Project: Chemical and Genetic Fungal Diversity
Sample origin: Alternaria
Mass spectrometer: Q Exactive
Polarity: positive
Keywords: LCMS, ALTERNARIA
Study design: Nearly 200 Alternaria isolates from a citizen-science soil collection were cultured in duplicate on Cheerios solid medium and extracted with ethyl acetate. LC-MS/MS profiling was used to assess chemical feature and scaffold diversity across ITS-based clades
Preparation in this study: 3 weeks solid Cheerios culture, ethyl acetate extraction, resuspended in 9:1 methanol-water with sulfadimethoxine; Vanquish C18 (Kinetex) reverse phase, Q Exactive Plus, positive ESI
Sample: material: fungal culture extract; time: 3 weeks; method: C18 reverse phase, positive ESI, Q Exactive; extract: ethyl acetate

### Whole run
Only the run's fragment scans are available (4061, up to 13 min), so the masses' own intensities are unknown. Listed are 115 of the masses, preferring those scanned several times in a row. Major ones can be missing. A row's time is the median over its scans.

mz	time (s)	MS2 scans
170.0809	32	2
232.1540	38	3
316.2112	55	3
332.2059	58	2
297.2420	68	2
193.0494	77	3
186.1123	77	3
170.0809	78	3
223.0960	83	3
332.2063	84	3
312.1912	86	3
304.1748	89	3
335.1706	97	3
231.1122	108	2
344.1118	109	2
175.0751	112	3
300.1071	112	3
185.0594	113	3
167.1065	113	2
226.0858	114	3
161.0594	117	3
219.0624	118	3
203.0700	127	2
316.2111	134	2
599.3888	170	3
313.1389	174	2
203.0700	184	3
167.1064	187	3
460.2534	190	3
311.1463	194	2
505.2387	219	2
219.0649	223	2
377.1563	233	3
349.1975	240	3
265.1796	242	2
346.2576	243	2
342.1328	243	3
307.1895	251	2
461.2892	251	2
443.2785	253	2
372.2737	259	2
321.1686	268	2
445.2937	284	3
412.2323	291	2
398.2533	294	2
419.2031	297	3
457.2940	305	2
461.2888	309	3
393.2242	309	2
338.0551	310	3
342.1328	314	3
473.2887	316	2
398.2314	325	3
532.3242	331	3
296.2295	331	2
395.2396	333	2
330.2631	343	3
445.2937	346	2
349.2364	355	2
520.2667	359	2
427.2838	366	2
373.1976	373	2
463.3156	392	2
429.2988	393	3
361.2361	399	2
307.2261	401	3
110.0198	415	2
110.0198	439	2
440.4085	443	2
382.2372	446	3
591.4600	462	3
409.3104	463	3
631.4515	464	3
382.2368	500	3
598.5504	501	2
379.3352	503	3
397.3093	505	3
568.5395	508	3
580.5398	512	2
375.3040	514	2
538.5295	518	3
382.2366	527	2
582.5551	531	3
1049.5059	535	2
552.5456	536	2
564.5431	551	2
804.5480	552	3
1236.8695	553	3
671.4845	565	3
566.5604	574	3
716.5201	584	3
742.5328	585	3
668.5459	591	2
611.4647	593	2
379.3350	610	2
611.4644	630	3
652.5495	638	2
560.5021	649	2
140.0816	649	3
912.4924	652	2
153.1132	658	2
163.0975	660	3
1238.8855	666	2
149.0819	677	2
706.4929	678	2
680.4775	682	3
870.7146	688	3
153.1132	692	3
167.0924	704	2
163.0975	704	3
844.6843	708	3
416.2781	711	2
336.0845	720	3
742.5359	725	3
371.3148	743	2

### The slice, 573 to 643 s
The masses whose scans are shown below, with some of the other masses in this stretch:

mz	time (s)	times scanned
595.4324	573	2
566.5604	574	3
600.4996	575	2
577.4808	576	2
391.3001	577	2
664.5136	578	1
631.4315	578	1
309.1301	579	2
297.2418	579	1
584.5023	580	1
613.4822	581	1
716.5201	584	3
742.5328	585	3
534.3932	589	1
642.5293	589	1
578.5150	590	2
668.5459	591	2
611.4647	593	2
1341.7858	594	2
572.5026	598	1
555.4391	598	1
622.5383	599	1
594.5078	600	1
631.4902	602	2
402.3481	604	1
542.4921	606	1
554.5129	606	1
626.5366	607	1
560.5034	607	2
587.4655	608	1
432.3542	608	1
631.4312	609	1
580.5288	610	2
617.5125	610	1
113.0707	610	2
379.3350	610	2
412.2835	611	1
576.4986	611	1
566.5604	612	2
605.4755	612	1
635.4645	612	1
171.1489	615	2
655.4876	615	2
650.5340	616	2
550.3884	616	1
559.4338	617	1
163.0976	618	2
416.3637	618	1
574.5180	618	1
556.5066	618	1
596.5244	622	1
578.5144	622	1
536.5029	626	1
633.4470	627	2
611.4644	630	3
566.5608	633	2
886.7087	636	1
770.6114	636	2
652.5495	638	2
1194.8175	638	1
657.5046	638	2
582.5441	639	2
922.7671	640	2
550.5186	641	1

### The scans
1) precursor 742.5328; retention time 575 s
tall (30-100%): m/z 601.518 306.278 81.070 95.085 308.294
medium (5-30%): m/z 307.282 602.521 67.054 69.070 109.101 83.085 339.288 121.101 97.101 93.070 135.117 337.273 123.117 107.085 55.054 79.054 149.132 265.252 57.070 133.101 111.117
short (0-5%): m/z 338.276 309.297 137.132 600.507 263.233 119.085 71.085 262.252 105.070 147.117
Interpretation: C41H77NO8P+; most likely C41H76NO8P as [M+H]+. No structure assigned. Class: Glycerophospholipids.
Fragment ions:
601.518 C39H69O4+
339.288 C21H39O3+
337.273 C21H37O3+
308.294 C20H38NO+
306.278 C20H36NO+
265.252 C18H33O+
149.132 C11H17+
137.132 C10H17+
135.117 C10H15+
133.101 C10H13+
123.117 C9H15+
111.117 C8H15+
109.101 C8H13+
107.085 C8H11+
97.101 C7H13+
95.085 C7H11+
93.070 C7H9+
83.085 C6H11+
81.070 C6H9+
79.054 C6H7+
69.070 C5H9+
67.054 C5H7+
57.070 C4H9+
55.054 C4H7+

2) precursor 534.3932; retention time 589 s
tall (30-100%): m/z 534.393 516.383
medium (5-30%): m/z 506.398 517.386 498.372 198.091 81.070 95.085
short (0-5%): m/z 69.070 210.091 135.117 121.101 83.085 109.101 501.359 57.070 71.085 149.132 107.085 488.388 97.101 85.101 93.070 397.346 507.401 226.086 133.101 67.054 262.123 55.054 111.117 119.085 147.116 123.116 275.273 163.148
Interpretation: The ion is C35H52NO3+.
Fragment ions:
534.393 precursor
516.383 C35H50NO2+ (loss of H2O)
506.398 C34H52NO2+ (loss of CO)
498.372 C35H48NO+ (loss of 2 H2O)
488.388 C34H50NO+ (loss of CH2O2)
397.346 C28H45O+
262.123 C18H16NO+
226.086 C14H12NO2+
210.091 C14H12NO+
198.091 C13H12NO+
149.132 C11H17+
135.117 C10H15+
133.101 C10H13+
109.101 C8H13+
107.085 C8H11+
97.101 C7H13+
95.085 C7H11+
93.070 C7H9+
85.101 C6H13+
83.085 C6H11+
81.070 C6H9+
71.085 C5H11+
69.070 C5H9+
67.054 C5H7+
57.070 C4H9+

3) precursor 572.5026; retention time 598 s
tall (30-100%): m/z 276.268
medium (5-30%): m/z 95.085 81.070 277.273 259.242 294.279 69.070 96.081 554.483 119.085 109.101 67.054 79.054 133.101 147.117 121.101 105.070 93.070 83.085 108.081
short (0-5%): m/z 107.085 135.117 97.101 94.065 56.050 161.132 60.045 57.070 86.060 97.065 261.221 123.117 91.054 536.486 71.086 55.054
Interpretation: Tentative composition C37H66NO3+.
Fragment ions:
294.279 C19H36NO+
276.268 C19H34N+
259.242 C19H31+
147.117 C11H15+
135.117 C10H15+
133.101 C10H13+
119.085 C9H11+
109.101 C8H13+
108.081 C7H10N+
107.085 C8H11+
105.070 C8H9+
97.101 C7H13+
96.081 C6H10N+
95.085 C7H11+
94.065 C6H8N+
93.070 C7H9+
83.085 C6H11+
81.070 C6H9+
79.054 C6H7+
69.070 C5H9+
67.054 C5H7+

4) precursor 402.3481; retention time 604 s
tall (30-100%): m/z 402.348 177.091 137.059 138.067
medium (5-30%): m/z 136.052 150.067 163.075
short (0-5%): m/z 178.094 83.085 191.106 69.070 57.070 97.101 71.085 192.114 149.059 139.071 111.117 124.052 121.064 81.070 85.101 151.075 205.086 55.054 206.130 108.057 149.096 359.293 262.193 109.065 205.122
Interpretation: Low-mass fragments fit 137.059 C8H9O2+, 83.085 C6H11+, 69.070 C5H9+.

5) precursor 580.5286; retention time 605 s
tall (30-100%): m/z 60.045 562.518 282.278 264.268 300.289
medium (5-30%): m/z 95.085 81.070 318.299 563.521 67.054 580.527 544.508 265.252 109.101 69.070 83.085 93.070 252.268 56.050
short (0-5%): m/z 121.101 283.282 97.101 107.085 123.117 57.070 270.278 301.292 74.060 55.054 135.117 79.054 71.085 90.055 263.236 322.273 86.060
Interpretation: Tentatively the lipid Cer 36:2;O3 (C36H69NO4, [M+H]+).
Fragment ions:
580.527 precursor
562.518 C36H68NO3+ (loss of H2O)
544.508 C36H66NO2+ (loss of 2 H2O)
318.299 C18H40NO3+
300.289 C18H38NO2+
282.278 C18H36NO+
270.278 C17H36NO+
265.252 C18H33O+
264.268 C18H34N+
252.268 C17H34N+
123.117 C9H15+
109.101 C8H13+
107.085 C8H11+
97.101 C7H13+
95.085 C7H11+
93.070 C7H9+
83.085 C6H11+
81.070 C6H9+
69.070 C5H9+
67.054 C5H7+
60.045 C2H6NO+
57.070 C4H9+
56.050 C3H6N+

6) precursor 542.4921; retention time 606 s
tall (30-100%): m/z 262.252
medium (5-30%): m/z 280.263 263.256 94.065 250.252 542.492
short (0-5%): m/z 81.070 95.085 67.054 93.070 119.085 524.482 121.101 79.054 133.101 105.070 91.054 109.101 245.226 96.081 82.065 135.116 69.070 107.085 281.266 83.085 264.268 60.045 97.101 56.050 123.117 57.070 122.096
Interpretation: Tentatively the lipid Cer 36:4;O2 (C36H65NO3, [M+H-H2O]+).
Fragment ions:
542.492 precursor
280.263 C18H34NO+
262.252 C18H32N+
250.252 C17H32N+
94.065 C6H8N+
81.070 C6H9+

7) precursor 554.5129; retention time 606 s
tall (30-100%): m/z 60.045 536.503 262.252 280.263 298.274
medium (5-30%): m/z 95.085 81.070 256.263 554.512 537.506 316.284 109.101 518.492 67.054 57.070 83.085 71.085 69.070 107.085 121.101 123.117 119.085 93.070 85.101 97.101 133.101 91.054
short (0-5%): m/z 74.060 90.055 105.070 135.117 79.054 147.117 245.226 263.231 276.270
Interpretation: Tentatively the lipid Cer 34:1;O3 (C34H67NO4, [M+H]+).
Fragment ions:
554.512 precursor
536.503 C34H66NO3+ (loss of H2O)
518.492 C34H64NO2+ (loss of 2 H2O)
316.284 C18H38NO3+
298.274 C18H36NO2+
280.263 C18H34NO+
262.252 C18H32N+
256.263 C16H34NO+
245.226 C18H29+
147.117 C11H15+
135.117 C10H15+
133.101 C10H13+
123.117 C9H15+
119.085 C9H11+
109.101 C8H13+
107.085 C8H11+
105.070 C8H9+
97.101 C7H13+
95.085 C7H11+
93.070 C7H9+
91.054 C7H7+
90.055 C3H8NO2+
85.101 C6H13+
83.085 C6H11+
81.070 C6H9+
79.054 C6H7+
74.060 C3H8NO+
71.085 C5H11+
69.070 C5H9+
67.054 C5H7+
60.045 C2H6NO+
57.070 C4H9+

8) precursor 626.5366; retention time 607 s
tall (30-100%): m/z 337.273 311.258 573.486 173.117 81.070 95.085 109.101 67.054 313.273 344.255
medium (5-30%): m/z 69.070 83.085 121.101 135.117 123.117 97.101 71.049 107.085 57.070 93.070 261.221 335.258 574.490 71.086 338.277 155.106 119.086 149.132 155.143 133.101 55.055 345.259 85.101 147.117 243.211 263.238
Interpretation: Tentative composition C37H72NO6+.
Fragment ions:
573.486 C37H65O4+ (loss of 2 H2O + NH3)
337.273 C21H37O3+
335.258 C21H35O3+
313.273 C19H37O3+
311.258 C19H35O3+
261.221 C18H29O+
243.211 C18H27+
173.117 C9H17O3+
155.143 C10H19O+
155.106 C9H15O2+
149.132 C11H17+
147.117 C11H15+
135.117 C10H15+
133.101 C10H13+
123.117 C9H15+
119.086 C9H11+
109.101 C8H13+
107.085 C8H11+
97.101 C7H13+
95.085 C7H11+
93.070 C7H9+
85.101 C6H13+
83.085 C6H11+
81.070 C6H9+
71.086 C5H11+
71.049 C4H7O+
69.070 C5H9+
67.054 C5H7+
57.070 C4H9+
55.055 C4H7+

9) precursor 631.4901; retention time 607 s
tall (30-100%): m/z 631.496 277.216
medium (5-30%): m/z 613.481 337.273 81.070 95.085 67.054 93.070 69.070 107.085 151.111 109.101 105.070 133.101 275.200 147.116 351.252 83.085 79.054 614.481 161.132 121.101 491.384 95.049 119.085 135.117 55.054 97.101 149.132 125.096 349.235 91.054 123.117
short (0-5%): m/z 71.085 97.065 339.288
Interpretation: Tentative composition C39H67O6+.
Fragment ions:
631.496 precursor
613.481 C39H65O5+ (loss of H2O)
351.252 C21H35O4+
339.288 C21H39O3+
337.273 C21H37O3+
277.216 C18H29O2+
275.200 C18H27O2+
161.132 C12H17+
151.111 C10H15O+
149.132 C11H17+
147.116 C11H15+
135.117 C10H15+
133.101 C10H13+
125.096 C8H13O+
123.117 C9H15+
119.085 C9H11+
109.101 C8H13+
107.085 C8H11+
105.070 C8H9+
97.101 C7H13+
97.065 C6H9O+
95.085 C7H11+
95.049 C6H7O+
93.070 C7H9+
91.054 C7H7+
83.085 C6H11+
81.070 C6H9+
79.054 C6H7+
71.085 C5H11+
69.070 C5H9+
67.054 C5H7+
55.054 C4H7+

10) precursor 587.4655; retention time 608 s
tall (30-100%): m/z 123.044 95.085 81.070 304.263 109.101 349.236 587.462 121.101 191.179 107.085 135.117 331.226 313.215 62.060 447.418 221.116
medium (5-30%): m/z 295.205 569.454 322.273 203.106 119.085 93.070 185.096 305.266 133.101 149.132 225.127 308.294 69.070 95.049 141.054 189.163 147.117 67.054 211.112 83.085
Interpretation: Low-mass fragments fit 149.132 C11H17+, 147.117 C11H15+, 141.054 C7H9O3+, 135.117 C10H15+, 133.101 C10H13+, 123.044 C7H7O2+, 119.085 C9H11+, 109.101 C8H13+, 107.085 C8H11+, 95.085 C7H11+, 95.049 C6H7O+, 93.070 C7H9+, 83.085 C6H11+, 81.070 C6H9+, 69.070 C5H9+, 67.054 C5H7+, 62.060 C2H8NO+.

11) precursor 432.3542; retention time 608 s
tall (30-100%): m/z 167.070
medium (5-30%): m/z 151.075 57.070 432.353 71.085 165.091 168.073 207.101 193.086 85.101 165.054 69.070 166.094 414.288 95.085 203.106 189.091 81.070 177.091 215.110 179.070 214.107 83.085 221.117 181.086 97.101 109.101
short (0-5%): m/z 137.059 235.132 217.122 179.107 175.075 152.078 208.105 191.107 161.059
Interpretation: Tentative composition C28H47O3+. What was isolated is the M+1 isotope of that ion.

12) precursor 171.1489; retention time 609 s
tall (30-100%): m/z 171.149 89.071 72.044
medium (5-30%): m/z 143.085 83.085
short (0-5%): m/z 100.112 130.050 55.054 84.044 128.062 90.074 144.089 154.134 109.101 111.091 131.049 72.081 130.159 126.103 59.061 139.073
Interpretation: C9H19N2O+; most likely C9H18N2O as [M+H]+. No structure assigned.
Fragment ions:
171.149 precursor
100.112 C6H14N+ (loss of C3H5NO)
89.071 C3H9N2O+ (loss of C6H10)
84.044 C4H6NO+ (loss of C5H13N)
83.085 C6H11+ (loss of C3H8N2O)
72.044 C3H6NO+ (loss of C6H13N)
55.054 C4H7+
Structure candidates for C9H18N2O [M+H]+, most likely first:
3-Cyclohexyl-1,1-dimethylurea, CN(C)C(=O)NC1CCCCC1 27%
not listed 73%

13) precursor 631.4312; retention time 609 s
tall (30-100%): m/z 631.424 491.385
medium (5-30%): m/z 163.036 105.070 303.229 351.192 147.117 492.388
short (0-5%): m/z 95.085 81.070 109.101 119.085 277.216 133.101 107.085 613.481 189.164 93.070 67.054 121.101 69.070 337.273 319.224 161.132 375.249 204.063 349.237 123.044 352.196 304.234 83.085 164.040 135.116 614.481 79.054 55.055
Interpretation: Low-mass fragments fit 147.117 C11H15+, 133.101 C10H13+, 119.085 C9H11+, 109.101 C8H13+, 107.085 C8H11+, 105.070 C8H9+, 95.085 C7H11+, 81.070 C6H9+.

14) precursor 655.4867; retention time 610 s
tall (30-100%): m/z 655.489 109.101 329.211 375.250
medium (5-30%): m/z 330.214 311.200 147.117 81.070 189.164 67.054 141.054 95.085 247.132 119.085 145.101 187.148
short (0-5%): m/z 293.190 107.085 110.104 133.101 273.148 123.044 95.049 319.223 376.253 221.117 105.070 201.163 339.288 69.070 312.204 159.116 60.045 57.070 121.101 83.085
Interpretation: Tentative composition C39H68NaO6+.
Fragment ions:
655.489 precursor
375.250 C21H36NaO4+
339.288 C21H39O3+
329.211 C21H29O3+
319.223 C18H32NaO3+
311.200 C21H27O2+
293.190 C21H25O+
273.148 C17H21O3+
247.132 C15H19O3+
221.117 C13H17O3+
201.163 C15H21+
189.164 C14H21+
187.148 C14H19+
159.116 C12H15+
147.117 C11H15+
145.101 C11H13+
141.054 C7H9O3+
133.101 C10H13+
123.044 C7H7O2+
119.085 C9H11+
109.101 C8H13+
107.085 C8H11+
105.070 C8H9+
95.085 C7H11+
95.049 C6H7O+
83.085 C6H11+
81.070 C6H9+
69.070 C5H9+
67.054 C5H7+
57.070 C4H9+

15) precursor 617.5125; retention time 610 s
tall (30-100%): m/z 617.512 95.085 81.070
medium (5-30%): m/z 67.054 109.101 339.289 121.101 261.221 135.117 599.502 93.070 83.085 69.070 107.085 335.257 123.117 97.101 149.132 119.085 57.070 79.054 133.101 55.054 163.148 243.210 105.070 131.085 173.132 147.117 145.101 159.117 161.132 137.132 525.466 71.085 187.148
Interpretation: Tentative composition C39H69O5+.
Fragment ions:
617.512 precursor
599.502 C39H67O4+ (loss of H2O)
525.466 C36H61O2+ (loss of C3H8O3)
339.289 C21H39O3+
335.257 C21H35O3+
261.221 C18H29O+
243.210 C18H27+
187.148 C14H19+
173.132 C13H17+
163.148 C12H19+
161.132 C12H17+
159.117 C12H15+
149.132 C11H17+
147.117 C11H15+
145.101 C11H13+
137.132 C10H17+
135.117 C10H15+
133.101 C10H13+
131.085 C10H11+
123.117 C9H15+
119.085 C9H11+
109.101 C8H13+
107.085 C8H11+
105.070 C8H9+
97.101 C7H13+
95.085 C7H11+
93.070 C7H9+
83.085 C6H11+
81.070 C6H9+
79.054 C6H7+
71.085 C5H11+
69.070 C5H9+
67.054 C5H7+
57.070 C4H9+
55.054 C4H7+

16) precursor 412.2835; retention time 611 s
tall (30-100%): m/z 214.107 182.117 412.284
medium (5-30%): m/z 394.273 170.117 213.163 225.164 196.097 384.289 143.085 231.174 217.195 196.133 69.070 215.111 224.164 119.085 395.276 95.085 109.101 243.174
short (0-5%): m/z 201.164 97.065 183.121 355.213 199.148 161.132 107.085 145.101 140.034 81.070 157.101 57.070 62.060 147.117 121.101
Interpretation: The ion is C26H38NO3+. Class: Prenol lipids.
Fragment ions:
412.284 precursor
394.273 C26H36NO2+ (loss of H2O)
384.289 C25H38NO2+ (loss of CO)
243.174 C17H23O+
231.174 C16H23O+
225.164 C17H21+
224.164 C13H22NO2+
217.195 C16H25+
213.163 C16H21+
201.164 C15H21+
196.133 C11H18NO2+
196.097 C10H14NO3+
182.117 C10H16NO2+
170.117 C9H16NO2+
143.085 C11H11+
119.085 C9H11+
109.101 C8H13+
97.065 C6H9O+
95.085 C7H11+
69.070 C5H9+

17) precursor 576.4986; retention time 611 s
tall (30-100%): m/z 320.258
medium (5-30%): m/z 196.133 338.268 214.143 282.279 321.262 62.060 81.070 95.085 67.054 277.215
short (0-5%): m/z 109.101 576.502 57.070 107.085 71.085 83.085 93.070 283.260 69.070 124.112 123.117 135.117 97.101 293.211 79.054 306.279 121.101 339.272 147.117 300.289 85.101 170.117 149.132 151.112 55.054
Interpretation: Candidate ion formulas, none certain: C36H66NO4+ 0.58. Under C36H66NO4+: fragments: 338.268 C20H36NO3+, 320.258 C20H34NO2+, 282.279 C18H36NO+, 277.215 C18H29O2+, 214.143 C11H20NO3+, 196.133 C11H18NO2+, 109.101 C8H13+, 95.085 C7H11+, 81.070 C6H9+, 67.054 C5H7+, 57.070 C4H9+.

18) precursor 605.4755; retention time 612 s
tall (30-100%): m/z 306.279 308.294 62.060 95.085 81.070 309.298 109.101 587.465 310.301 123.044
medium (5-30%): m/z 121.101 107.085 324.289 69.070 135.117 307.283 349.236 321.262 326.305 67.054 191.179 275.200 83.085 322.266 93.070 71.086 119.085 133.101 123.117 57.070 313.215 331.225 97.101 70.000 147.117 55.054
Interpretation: C37H65O6+; most likely C37H64O6 as [M+H]+. No structure assigned.
Fragment ions:
587.465 C37H63O5+ (loss of H2O)
349.236 C21H33O4+
331.225 C21H31O3+
322.266 C24H34+•
313.215 C21H29O2+
275.200 C18H27O2+
191.179 C14H23+
147.117 C11H15+
135.117 C10H15+
133.101 C10H13+
123.117 C9H15+
123.044 C7H7O2+
119.085 C9H11+
109.101 C8H13+
107.085 C8H11+
97.101 C7H13+
95.085 C7H11+
93.070 C7H9+
83.085 C6H11+
81.070 C6H9+
71.086 C5H11+
69.070 C5H9+
67.054 C5H7+
57.070 C4H9+
55.054 C4H7+

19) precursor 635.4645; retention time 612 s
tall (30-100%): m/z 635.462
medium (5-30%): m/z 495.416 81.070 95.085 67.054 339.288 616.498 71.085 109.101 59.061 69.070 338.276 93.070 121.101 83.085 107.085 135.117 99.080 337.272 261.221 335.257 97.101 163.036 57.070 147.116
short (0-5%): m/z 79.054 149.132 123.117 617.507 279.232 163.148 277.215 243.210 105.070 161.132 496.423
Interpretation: Low-mass fragments fit 163.148 C12H19+, 161.132 C12H17+, 149.132 C11H17+, 147.116 C11H15+, 135.117 C10H15+, 123.117 C9H15+, 109.101 C8H13+, 107.085 C8H11+, 105.070 C8H9+, 99.080 C6H11O+, 97.101 C7H13+, 95.085 C7H11+, 93.070 C7H9+, 83.085 C6H11+, 81.070 C6H9+, 79.054 C6H7+, 71.085 C5H11+, 69.070 C5H9+, 67.054 C5H7+, 59.061 C2H7N2+, 57.070 C4H9+.

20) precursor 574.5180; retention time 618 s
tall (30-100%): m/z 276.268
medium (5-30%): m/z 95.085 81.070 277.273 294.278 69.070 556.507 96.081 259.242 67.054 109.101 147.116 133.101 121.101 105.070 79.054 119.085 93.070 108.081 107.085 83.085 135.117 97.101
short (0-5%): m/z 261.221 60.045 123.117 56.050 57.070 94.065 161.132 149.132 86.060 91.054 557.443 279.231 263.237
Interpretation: Likely the lipid Cer 37:4;O2 (C37H67NO3, [M+H]+).
Fragment ions:
556.507 C37H66NO2+ (loss of H2O)
294.278 C19H36NO+
276.268 C19H34N+
261.221 C18H29O+
259.242 C19H31+
147.116 C11H15+
135.117 C10H15+
133.101 C10H13+
123.117 C9H15+
119.085 C9H11+
109.101 C8H13+
108.081 C7H10N+
107.085 C8H11+
105.070 C8H9+
97.101 C7H13+
96.081 C6H10N+
95.085 C7H11+
93.070 C7H9+
83.085 C6H11+
81.070 C6H9+
79.054 C6H7+
69.070 C5H9+
67.054 C5H7+
60.045 C2H6NO+
56.050 C3H6N+

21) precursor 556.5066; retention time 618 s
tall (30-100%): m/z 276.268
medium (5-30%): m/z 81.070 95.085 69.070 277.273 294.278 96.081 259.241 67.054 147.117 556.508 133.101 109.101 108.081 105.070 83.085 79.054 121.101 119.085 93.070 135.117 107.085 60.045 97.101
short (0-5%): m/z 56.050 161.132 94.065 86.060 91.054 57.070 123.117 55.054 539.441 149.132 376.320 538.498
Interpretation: Appears at about the same time as scan 20, and together they fit one molecule, C37H67NO3, as [M+H]+ there and [M+H-H2O]+ here. So this ion is probably C37H66NO2+.
Fragment ions:
556.508 precursor
294.278 C19H36NO+
276.268 C19H34N+
259.241 C19H31+
161.132 C12H17+
147.117 C11H15+
135.117 C10H15+
133.101 C10H13+
119.085 C9H11+
109.101 C8H13+
108.081 C7H10N+
107.085 C8H11+
105.070 C8H9+
97.101 C7H13+
96.081 C6H10N+
95.085 C7H11+
94.065 C6H8N+
93.070 C7H9+
86.060 C4H8NO+
83.085 C6H11+
81.070 C6H9+
79.054 C6H7+
69.070 C5H9+
67.054 C5H7+
60.045 C2H6NO+
56.050 C3H6N+

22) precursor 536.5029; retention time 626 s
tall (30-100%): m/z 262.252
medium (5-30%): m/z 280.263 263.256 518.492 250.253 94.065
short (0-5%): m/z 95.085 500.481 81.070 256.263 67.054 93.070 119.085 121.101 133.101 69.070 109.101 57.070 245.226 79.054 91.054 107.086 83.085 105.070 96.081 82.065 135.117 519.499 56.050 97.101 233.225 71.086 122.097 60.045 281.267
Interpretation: Tentatively the lipid Cer 34:2;O2 (C34H65NO3, [M+H]+).
Fragment ions:
518.492 C34H64NO2+ (loss of H2O)
280.263 C18H34NO+
262.252 C18H32N+
250.253 C17H32N+
94.065 C6H8N+

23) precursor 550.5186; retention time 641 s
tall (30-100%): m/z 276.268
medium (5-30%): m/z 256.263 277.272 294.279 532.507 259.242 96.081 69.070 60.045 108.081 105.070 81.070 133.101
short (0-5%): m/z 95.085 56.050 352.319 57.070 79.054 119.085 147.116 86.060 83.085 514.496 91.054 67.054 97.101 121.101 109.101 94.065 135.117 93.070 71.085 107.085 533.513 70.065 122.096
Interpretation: [M+H]+ of Cer 35:2;O2, C35H67NO3.
Fragment ions:
532.507 C35H66NO2+ (loss of H2O)
352.319 C22H42NO2+
294.279 C19H36NO+
276.268 C19H34N+
259.242 C19H31+
256.263 C16H34NO+
147.116 C11H15+
133.101 C10H13+
119.085 C9H11+
108.081 C7H10N+
105.070 C8H9+
96.081 C6H10N+
95.085 C7H11+
81.070 C6H9+
79.054 C6H7+
69.070 C5H9+
60.045 C2H6NO+
57.070 C4H9+
56.050 C3H6N+

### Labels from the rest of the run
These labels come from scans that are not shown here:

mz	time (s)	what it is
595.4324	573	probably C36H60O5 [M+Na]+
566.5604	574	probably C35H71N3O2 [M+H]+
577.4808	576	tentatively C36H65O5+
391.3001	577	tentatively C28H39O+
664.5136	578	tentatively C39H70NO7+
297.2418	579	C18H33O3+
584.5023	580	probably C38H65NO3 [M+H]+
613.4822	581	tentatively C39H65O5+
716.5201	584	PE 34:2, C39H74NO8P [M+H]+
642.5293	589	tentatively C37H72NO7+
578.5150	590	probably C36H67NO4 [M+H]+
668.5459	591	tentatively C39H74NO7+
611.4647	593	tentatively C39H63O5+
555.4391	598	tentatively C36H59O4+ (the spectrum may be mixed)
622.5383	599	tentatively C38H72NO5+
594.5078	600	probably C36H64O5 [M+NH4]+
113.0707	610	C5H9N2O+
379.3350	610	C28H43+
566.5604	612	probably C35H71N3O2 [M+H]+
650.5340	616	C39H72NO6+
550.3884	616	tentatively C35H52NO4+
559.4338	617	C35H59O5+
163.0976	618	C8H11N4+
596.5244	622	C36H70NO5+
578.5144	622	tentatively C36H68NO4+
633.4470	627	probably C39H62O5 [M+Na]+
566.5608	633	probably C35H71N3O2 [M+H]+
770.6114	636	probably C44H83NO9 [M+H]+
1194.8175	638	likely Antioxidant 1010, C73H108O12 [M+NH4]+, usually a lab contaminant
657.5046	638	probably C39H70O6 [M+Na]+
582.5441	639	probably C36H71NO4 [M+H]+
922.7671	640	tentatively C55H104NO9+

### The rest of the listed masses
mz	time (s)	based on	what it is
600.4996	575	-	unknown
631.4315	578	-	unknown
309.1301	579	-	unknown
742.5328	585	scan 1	probably C41H76NO8P [M+H]+
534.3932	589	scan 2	C35H52NO3+
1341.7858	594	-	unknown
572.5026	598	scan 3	tentatively C37H66NO3+
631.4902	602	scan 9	tentatively C39H67O6+
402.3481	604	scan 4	unknown
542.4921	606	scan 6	tentatively Cer 36:4;O2, C36H65NO3 [M+H-H2O]+
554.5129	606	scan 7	tentatively Cer 34:1;O3, C34H67NO4 [M+H]+
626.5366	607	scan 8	tentatively C37H72NO6+
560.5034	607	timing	probably [M+H]+ of the molecule that gives 542.4921 (tentatively Cer 36:4;O2)
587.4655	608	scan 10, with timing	probably [M+H-H2O]+ of the molecule that gives 605.4755 (C37H64O6)
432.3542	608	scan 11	perhaps an isotope peak of C28H47O3+
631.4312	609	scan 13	unknown
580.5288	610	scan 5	tentatively Cer 36:2;O3, C36H69NO4 [M+H]+
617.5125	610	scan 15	tentatively C39H69O5+
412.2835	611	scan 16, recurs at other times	C26H38NO3+ (perhaps background, or a peak's tail)
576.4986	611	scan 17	unknown
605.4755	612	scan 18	probably C37H64O6 [M+H]+
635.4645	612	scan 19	unknown
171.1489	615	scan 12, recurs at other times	probably C9H18N2O [M+H]+ (perhaps background, or a peak's tail)
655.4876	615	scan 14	tentatively C39H68NaO6+
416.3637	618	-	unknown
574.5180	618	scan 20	likely Cer 37:4;O2, C37H67NO3 [M+H]+
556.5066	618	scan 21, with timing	probably [M+H-H2O]+ of the molecule that gives 574.5180 (likely Cer 37:4;O2)
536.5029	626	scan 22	tentatively Cer 34:2;O2, C34H65NO3 [M+H]+
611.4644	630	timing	probably [M+H]+ of the molecule that gives 633.4470 (C39H62O5)
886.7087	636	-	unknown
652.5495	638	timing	probably [M+NH4]+ of the molecule that gives 657.5046 (C39H70O6)
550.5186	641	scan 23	Cer 35:2;O2, C35H67NO3 [M+H]+

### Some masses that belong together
- At 606 s, 2 masses probably come from one molecule, tentatively Cer 36:4;O2 (C36H65NO3): 542.4921 [M+H-H2O]+ and 560.5034 [M+H]+.
- At 612 s, 2 masses probably come from one molecule, C37H64O6: 605.4755 [M+H]+ and 587.4655 [M+H-H2O]+.
- At 618 s, 2 masses probably come from one molecule, likely Cer 37:4;O2 (C37H67NO3): 574.5180 [M+H]+ and 556.5066 [M+H-H2O]+.
- At 627 s, 2 masses probably come from one molecule, C39H62O5: 633.4470 [M+Na]+ and 611.4644 [M+H]+.
- At 638 s, 2 masses probably come from one molecule, C39H70O6: 657.5046 [M+Na]+ and 652.5495 [M+NH4]+.